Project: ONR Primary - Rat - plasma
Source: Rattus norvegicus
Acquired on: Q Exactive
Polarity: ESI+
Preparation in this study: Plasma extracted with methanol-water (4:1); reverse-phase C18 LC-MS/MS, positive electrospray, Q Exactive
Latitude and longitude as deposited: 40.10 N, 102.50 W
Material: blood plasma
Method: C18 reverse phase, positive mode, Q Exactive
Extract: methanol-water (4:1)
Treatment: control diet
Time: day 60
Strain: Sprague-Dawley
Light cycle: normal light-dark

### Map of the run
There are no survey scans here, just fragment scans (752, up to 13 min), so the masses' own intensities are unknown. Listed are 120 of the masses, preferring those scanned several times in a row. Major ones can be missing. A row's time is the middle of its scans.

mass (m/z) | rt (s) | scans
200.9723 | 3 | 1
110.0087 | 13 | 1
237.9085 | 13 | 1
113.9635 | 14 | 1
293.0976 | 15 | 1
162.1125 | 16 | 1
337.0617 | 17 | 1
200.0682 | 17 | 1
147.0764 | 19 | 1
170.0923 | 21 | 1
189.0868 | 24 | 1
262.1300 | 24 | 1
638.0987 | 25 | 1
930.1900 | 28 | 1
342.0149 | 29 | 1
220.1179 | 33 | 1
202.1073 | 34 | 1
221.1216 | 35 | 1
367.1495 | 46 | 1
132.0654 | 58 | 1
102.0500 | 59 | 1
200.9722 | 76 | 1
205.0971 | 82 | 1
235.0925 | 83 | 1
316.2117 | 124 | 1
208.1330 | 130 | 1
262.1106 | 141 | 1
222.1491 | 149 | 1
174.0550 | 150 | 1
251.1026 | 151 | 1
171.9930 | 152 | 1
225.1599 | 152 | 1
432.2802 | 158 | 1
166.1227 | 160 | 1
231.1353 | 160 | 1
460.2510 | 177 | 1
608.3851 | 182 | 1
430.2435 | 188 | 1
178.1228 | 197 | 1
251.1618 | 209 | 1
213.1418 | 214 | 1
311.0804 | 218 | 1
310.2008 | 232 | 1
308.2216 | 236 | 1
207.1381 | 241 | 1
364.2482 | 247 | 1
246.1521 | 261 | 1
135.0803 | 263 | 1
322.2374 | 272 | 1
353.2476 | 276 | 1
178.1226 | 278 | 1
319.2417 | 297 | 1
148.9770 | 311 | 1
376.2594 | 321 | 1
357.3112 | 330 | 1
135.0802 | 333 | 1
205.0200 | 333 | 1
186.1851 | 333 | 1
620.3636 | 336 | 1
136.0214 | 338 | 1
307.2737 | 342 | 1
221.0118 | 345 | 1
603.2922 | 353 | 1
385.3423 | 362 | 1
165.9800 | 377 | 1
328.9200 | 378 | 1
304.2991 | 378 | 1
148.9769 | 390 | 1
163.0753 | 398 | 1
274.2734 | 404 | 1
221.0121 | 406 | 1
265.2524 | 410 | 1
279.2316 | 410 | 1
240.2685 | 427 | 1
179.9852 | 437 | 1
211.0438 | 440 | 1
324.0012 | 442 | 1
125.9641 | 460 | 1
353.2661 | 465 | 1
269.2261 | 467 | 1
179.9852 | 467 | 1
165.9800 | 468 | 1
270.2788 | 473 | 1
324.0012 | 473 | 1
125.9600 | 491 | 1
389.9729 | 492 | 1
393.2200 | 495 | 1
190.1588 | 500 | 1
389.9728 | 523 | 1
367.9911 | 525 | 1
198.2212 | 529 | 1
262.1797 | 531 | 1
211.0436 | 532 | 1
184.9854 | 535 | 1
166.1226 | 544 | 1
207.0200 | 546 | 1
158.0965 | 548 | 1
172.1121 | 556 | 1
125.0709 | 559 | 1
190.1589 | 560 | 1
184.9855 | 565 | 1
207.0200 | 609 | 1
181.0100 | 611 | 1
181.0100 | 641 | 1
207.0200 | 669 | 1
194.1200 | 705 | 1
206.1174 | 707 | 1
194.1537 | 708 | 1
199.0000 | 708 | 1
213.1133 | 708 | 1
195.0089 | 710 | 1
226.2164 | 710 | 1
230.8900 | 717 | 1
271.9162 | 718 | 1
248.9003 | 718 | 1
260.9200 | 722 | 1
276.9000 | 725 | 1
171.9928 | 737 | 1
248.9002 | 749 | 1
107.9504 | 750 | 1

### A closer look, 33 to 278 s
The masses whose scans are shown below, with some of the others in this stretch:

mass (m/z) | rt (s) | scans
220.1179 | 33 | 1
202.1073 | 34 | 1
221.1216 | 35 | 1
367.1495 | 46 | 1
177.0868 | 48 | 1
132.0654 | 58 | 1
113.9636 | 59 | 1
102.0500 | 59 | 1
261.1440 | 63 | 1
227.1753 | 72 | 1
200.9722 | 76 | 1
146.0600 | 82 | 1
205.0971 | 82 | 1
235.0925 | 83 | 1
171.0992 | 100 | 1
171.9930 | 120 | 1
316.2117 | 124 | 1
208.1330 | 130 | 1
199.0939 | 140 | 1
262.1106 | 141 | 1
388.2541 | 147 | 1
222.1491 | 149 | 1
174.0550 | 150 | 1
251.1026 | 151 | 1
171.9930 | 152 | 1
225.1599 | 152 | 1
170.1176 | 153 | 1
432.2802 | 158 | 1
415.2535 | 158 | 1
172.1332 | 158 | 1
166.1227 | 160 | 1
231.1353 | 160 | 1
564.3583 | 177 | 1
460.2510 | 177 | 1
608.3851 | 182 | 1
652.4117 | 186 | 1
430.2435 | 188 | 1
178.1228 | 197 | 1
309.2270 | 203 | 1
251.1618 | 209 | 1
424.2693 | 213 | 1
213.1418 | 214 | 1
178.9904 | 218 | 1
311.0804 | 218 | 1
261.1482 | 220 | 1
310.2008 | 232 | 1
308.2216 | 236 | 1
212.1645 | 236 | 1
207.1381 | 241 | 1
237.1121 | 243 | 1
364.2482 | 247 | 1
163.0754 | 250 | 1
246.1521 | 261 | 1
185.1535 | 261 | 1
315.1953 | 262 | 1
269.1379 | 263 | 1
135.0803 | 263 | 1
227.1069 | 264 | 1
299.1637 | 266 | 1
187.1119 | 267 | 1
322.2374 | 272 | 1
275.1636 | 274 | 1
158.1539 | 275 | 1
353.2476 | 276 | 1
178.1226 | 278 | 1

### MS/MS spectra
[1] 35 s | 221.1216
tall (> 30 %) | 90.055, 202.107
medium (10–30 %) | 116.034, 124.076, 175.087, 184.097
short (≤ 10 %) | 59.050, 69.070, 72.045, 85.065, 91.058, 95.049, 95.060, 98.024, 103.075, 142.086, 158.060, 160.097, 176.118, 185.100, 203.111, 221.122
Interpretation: Likely pantothenic acid, CC(C)(CO)C(O)C(=O)NCCC(=O)O (C9H17NO5, [M+H]+). What was isolated is the M+1 isotope of that ion.

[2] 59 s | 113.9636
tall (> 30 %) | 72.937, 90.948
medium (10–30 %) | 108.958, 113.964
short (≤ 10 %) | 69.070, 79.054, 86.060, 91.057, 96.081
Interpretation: Reads as iron adduct ion (FeC2H4NO+).

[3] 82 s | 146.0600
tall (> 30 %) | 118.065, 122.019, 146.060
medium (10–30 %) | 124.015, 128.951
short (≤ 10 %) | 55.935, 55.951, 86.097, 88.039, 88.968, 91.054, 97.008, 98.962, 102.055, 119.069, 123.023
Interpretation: Losses from the precursor: CO to 118.065. Composition C9H8NO+; not identified further. This scan alone may not settle the call.

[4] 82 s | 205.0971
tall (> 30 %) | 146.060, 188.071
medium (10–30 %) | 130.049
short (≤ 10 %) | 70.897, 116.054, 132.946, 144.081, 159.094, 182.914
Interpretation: Losses from the precursor: NH3 to 188.071. Fragment formulas: 188.071 C11H10NO2+, 146.060 C9H8NO+. Likely Tryptophan, NC(Cc1c[nH]c2ccccc12)C(=O)O (C11H12N2O2, [M+H]+). Likely class: Indoles and derivatives.
Structure candidates for C11H12N2O2 [M+H]+, most likely first:
  Tryptophan, NC(Cc1c[nH]c2ccccc12)C(=O)O 81%
  none of these 19%

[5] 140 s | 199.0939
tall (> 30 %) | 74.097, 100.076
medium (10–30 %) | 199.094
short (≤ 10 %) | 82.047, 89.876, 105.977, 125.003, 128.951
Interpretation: No confident match or formula.

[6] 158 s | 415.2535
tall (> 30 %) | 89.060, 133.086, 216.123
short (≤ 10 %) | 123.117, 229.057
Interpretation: Fragment formulas: 133.086 C6H13O3+, 89.060 C4H9O2+. Likely Nonaethylene glycol, OCCOCCOCCOCCOCCOCCOCCOCCOCCO (C18H38O10, [M+H]+).
Structure candidates for C18H38O10 [M+H]+, most likely first:
  Nonaethylene glycol, OCCOCCOCCOCCOCCOCCOCCOCCOCCO 77%
  OCCOCCOCCOCC(COCCO)COCCOCCOCCO 6%
  COCOCOCCCOCOCCCOCOCCCOCCOCCO 3%
  none of these 14%

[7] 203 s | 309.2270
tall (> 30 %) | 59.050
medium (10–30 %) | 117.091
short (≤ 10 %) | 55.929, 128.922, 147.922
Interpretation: Fragment formulas: 117.091 C6H13O2+, 59.050 C3H7O+. Tentatively PPG (5), CC(O)COC(C)COC(C)COC(C)COC(C)CO (C15H32O6, [M+H]+). Likely class: Organooxygen compounds.
Structure candidates for C15H32O6 [M+H]+, most likely first:
  PPG (5), CC(O)COC(C)COC(C)COC(C)COC(C)CO 65%
  CC(O)COC(C)COCC(C)OCC(C)OCC(C)O 17%
  CC(O)COCC(C)OC(C)COCC(C)OC(C)CO 4%
  none of these 14%

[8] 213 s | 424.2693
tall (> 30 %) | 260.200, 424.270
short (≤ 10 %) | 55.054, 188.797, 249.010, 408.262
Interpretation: Assigned product ions: 260.200 C17H26NO+, 55.054 C4H7+. Composition C23H38NO6+; not identified further.
Structure candidates for C23H37NO6 [M+H]+, most likely first:
  CC(CCCNc1ccc(C(=O)OCC2OCC(O)C(O)C2O)cc1)CC(C)(C)C 22%
  none of these 78%

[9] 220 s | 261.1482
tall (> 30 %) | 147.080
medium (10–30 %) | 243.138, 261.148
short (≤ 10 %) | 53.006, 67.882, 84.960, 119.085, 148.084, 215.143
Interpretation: Assigned ions: 243.138 C16H19O2+, 215.143 C15H19O+, 147.080 C10H11O+. Composition C16H21O3+; not identified further.

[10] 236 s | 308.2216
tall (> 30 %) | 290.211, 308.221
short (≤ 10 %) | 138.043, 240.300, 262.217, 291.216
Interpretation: Ion C18H30NO3+, likely [M+H]+ of C18H29NO3; structure open.
Structure candidates for C18H29NO3 [M+H]+, most likely first:
  1-hydroxy-12-(5-hydroxy-6-methylpyridin-2-yl)dodecan-6-one, Cc1nc(CCCCCCC(=O)CCCCCO)ccc1O 6%
  12-(4-hydroxyanilino)dodecanoic acid, O=C(O)CCCCCCCCCCCNc1ccc(O)cc1 4%
  O=C(O)CC1(CN2CC3(CCCCC3)CC2=O)CCCCC1 3%
  none of these 87%

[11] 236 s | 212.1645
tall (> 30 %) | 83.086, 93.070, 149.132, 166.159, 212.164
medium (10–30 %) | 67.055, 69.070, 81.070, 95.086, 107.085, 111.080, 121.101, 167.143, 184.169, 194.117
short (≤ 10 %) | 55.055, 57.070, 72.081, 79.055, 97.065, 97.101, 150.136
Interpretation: Fragments: 166.159 C11H20N+, 149.132 C11H17+, 107.085 C8H11+, 93.070 C7H9+, 83.086 C6H11+, 69.070 C5H9+. Composition C12H22NO2+; not identified further.

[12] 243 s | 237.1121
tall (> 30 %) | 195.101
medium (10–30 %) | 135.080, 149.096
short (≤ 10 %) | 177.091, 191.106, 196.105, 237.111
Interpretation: Fragment formulas: 195.101 C11H15O3+, 135.080 C9H11O+. Ion C13H17O4+, likely [M+H]+ of C13H16O4; structure open.

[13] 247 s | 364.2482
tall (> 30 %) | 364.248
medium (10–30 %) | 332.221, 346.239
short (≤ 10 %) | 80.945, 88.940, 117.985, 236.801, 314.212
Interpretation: Fragments: 346.239 C21H32NO3+, 332.221 C20H30NO3+. Ion C21H34NO4+, likely [M+H]+ of C21H33NO4; structure open. Likely class: Prenol lipids.
Structure candidates for C21H33NO4 [M+H]+, most likely first:
  CCN1CC2CCC(OC)C34C2CC(C13)C1(O)CC(O)C2CC4C1C2O (in silico) 6%
  COC1CC2(O)C3CC4C5(C)CCC(O)C4(C4CC1C(O)C42)C3N(C)C5 (in silico) 5%
  none of these 89%

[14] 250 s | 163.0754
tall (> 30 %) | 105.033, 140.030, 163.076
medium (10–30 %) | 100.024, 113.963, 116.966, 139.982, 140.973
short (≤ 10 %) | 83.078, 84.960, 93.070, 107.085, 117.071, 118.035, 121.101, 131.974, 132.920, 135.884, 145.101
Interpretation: Assigned product ions: 107.085 C8H11+, 105.033 C7H5O+, 93.070 C7H9+. Composition C10H11O2+; not identified further.

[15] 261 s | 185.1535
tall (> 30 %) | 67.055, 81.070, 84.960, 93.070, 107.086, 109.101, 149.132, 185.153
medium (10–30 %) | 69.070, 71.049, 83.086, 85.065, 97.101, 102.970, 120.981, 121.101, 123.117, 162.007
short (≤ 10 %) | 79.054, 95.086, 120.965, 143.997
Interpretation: Peaks explained: 109.101 C8H13+, 67.055 C5H7+. Composition C11H21O2+; not identified further.
Structure candidates, most likely first:
  undecane-2,10-dione, CC(=O)CCCCCCCC(C)=O as [M+H]+ 11%
  4,6-dihydroxy-9-methyldecan-2-one, CC(=O)CC(O)CC(O)CCC(C)C as [M+H-H2O]+ 4%
  none of these 85%

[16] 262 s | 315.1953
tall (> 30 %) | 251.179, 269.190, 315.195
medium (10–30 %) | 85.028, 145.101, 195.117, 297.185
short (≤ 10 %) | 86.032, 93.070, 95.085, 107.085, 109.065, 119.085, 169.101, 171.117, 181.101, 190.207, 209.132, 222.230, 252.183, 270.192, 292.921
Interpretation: Assigned ions: 269.190 C19H25O+, 251.179 C19H23+, 145.101 C11H13+. Composition C20H27O3+; not identified further.

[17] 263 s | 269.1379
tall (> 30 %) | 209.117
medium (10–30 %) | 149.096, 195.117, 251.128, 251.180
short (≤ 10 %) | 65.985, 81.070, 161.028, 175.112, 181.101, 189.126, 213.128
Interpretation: Ion C14H21O5+, likely [M+H]+ of C14H20O5; structure open.
Structure candidates for C14H20O5 [M+H]+, most likely first:
  CCCCCc1oc(CCC(=O)O)c(C(=O)O)c1C 10%
  (3-acetyloxy-5-hydroxy-1-adamantyl) acetate, CC(=O)OC12CC3CC(O)(C1)CC(OC(C)=O)(C3)C2 5%
  none of these 85%

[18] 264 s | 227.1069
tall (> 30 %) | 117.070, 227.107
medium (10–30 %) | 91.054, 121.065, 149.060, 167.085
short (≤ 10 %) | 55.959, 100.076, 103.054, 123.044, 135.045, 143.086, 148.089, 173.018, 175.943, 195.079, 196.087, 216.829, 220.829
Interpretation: Assigned product ions: 167.085 C13H11+, 149.060 C9H9O2+, 143.086 C11H11+, 121.065 C8H9O+, 117.070 C9H9+, 91.054 C7H7+. Composition C15H15O2+; not identified further.

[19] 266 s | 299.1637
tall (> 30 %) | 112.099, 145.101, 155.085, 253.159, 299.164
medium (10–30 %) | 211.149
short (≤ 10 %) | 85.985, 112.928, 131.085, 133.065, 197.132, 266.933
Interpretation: Peaks explained: 253.159 C18H21O+, 155.085 C12H11+, 145.101 C11H13+. Composition C19H23O3+; not identified further.

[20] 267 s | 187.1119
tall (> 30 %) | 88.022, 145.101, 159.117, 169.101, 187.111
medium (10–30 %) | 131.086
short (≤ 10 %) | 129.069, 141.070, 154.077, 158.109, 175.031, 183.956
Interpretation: Assigned product ions: 169.101 C13H13+, 159.117 C12H15+, 145.101 C11H13+, 141.070 C11H9+, 131.086 C10H11+, 129.069 C10H9+. Composition C13H15O+; not identified further.

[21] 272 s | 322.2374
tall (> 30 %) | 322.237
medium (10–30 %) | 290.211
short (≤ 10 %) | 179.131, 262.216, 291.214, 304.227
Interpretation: Peaks explained: 304.227 C19H30NO2+, 290.211 C18H28NO2+, 262.216 C17H28NO+. Ion C19H32NO3+, likely [M+H]+ of C19H31NO3; structure open.

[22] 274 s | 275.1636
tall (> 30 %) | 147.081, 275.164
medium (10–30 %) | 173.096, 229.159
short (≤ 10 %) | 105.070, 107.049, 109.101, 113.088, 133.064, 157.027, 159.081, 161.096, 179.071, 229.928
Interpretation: Peaks explained: 229.159 C16H21O+, 147.081 C10H11O+. Composition C17H23O3+; not identified further. Likely class: Prenol lipids.

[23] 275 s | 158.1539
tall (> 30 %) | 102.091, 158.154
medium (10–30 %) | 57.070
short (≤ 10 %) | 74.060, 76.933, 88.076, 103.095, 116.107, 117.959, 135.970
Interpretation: Assigned ions: 102.091 C5H12NO+, 88.076 C4H10NO+, 57.070 C4H9+. Ion C9H20NO+, likely [M+H]+ of C9H19NO; structure open.

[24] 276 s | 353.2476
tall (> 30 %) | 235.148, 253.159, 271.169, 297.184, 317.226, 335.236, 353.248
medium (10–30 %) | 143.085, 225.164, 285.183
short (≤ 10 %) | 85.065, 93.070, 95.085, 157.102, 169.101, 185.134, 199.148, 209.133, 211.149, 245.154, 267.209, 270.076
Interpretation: Assigned ions: 271.169 C18H23O2+, 235.148 C18H19+. Composition C24H33O2+; not identified further. Likely class: Steroids and steroid derivatives.

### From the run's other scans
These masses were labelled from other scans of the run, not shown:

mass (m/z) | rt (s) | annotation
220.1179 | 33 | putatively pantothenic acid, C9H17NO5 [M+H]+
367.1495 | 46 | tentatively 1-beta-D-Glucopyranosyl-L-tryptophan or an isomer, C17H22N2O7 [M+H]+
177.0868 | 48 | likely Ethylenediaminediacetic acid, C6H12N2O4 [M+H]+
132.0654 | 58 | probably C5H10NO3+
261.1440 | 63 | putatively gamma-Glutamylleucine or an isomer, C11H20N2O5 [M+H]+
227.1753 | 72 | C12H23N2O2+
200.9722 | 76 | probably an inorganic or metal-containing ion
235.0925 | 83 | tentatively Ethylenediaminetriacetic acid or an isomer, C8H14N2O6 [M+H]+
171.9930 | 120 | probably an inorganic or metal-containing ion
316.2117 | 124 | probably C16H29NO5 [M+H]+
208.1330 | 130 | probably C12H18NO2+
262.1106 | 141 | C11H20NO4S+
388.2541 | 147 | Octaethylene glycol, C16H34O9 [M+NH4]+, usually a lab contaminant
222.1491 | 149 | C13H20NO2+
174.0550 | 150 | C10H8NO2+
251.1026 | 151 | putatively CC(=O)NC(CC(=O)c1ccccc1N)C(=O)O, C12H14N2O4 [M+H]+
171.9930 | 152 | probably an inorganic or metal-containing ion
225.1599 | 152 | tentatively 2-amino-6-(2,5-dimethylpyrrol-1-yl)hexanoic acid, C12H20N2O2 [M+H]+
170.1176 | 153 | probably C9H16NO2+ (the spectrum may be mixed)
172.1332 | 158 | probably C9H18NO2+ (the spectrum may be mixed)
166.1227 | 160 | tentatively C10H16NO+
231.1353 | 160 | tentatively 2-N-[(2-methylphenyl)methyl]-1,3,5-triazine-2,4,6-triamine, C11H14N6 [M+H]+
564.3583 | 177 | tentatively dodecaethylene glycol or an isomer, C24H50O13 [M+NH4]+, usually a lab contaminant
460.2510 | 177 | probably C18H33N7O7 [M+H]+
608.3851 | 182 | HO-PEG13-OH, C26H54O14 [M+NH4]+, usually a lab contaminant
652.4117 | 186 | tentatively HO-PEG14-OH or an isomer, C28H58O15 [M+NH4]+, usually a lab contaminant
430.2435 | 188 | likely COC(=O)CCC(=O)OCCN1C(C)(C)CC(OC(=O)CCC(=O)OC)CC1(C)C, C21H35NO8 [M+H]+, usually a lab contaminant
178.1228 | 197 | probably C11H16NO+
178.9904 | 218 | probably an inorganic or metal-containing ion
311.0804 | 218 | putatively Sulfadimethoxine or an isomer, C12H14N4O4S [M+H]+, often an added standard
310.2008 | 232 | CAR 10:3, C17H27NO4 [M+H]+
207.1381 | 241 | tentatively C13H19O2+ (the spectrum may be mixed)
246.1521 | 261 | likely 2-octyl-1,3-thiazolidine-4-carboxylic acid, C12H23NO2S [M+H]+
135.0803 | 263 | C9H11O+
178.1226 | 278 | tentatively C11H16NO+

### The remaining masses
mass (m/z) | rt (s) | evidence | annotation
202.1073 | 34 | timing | probably [M+H-H2O]+ of the molecule that gives 220.1179 (putatively pantothenic acid)
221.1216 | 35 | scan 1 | perhaps an isotope peak of C9H18NO5+
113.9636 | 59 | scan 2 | probably an iron adduct ion
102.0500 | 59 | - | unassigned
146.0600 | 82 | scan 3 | probably C9H8NO+
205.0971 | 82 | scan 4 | likely Tryptophan, C11H12N2O2 [M+H]+
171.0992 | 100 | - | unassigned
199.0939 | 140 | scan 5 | unassigned
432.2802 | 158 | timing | probably [M+NH4]+ of the molecule that gives 415.2535 (likely Nonaethylene glycol), usually a lab contaminant
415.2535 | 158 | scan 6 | likely Nonaethylene glycol, C18H38O10 [M+H]+, usually a lab contaminant
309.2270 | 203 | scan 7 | tentatively PPG (5), C15H32O6 [M+H]+, usually a lab contaminant
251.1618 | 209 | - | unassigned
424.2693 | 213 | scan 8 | C23H38NO6+
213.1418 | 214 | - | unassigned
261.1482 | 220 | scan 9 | C16H21O3+
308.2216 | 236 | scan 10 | probably C18H29NO3 [M+H]+
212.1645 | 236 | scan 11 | C12H22NO2+
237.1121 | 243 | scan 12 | probably C13H16O4 [M+H]+
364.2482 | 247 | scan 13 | probably C21H33NO4 [M+H]+
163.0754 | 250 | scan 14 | probably C10H11O2+
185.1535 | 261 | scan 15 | C11H21O2+
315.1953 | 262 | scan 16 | C20H27O3+
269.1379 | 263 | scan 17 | probably C14H20O5 [M+H]+
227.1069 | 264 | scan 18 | C15H15O2+
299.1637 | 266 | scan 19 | C19H23O3+
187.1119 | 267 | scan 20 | C13H15O+
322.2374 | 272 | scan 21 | probably C19H31NO3 [M+H]+
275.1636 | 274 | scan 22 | C17H23O3+
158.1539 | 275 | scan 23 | probably C9H19NO [M+H]+
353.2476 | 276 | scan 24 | C24H33O2+

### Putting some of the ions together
- At 33 s, 2 masses probably come from one molecule, putatively pantothenic acid (C9H17NO5): 220.1179 [M+H]+ and 202.1073 [M+H-H2O]+.
- At 158 s, 2 masses probably come from one molecule, likely Nonaethylene glycol (C18H38O10), usually a lab contaminant: 415.2535 [M+H]+ and 432.2802 [M+NH4]+.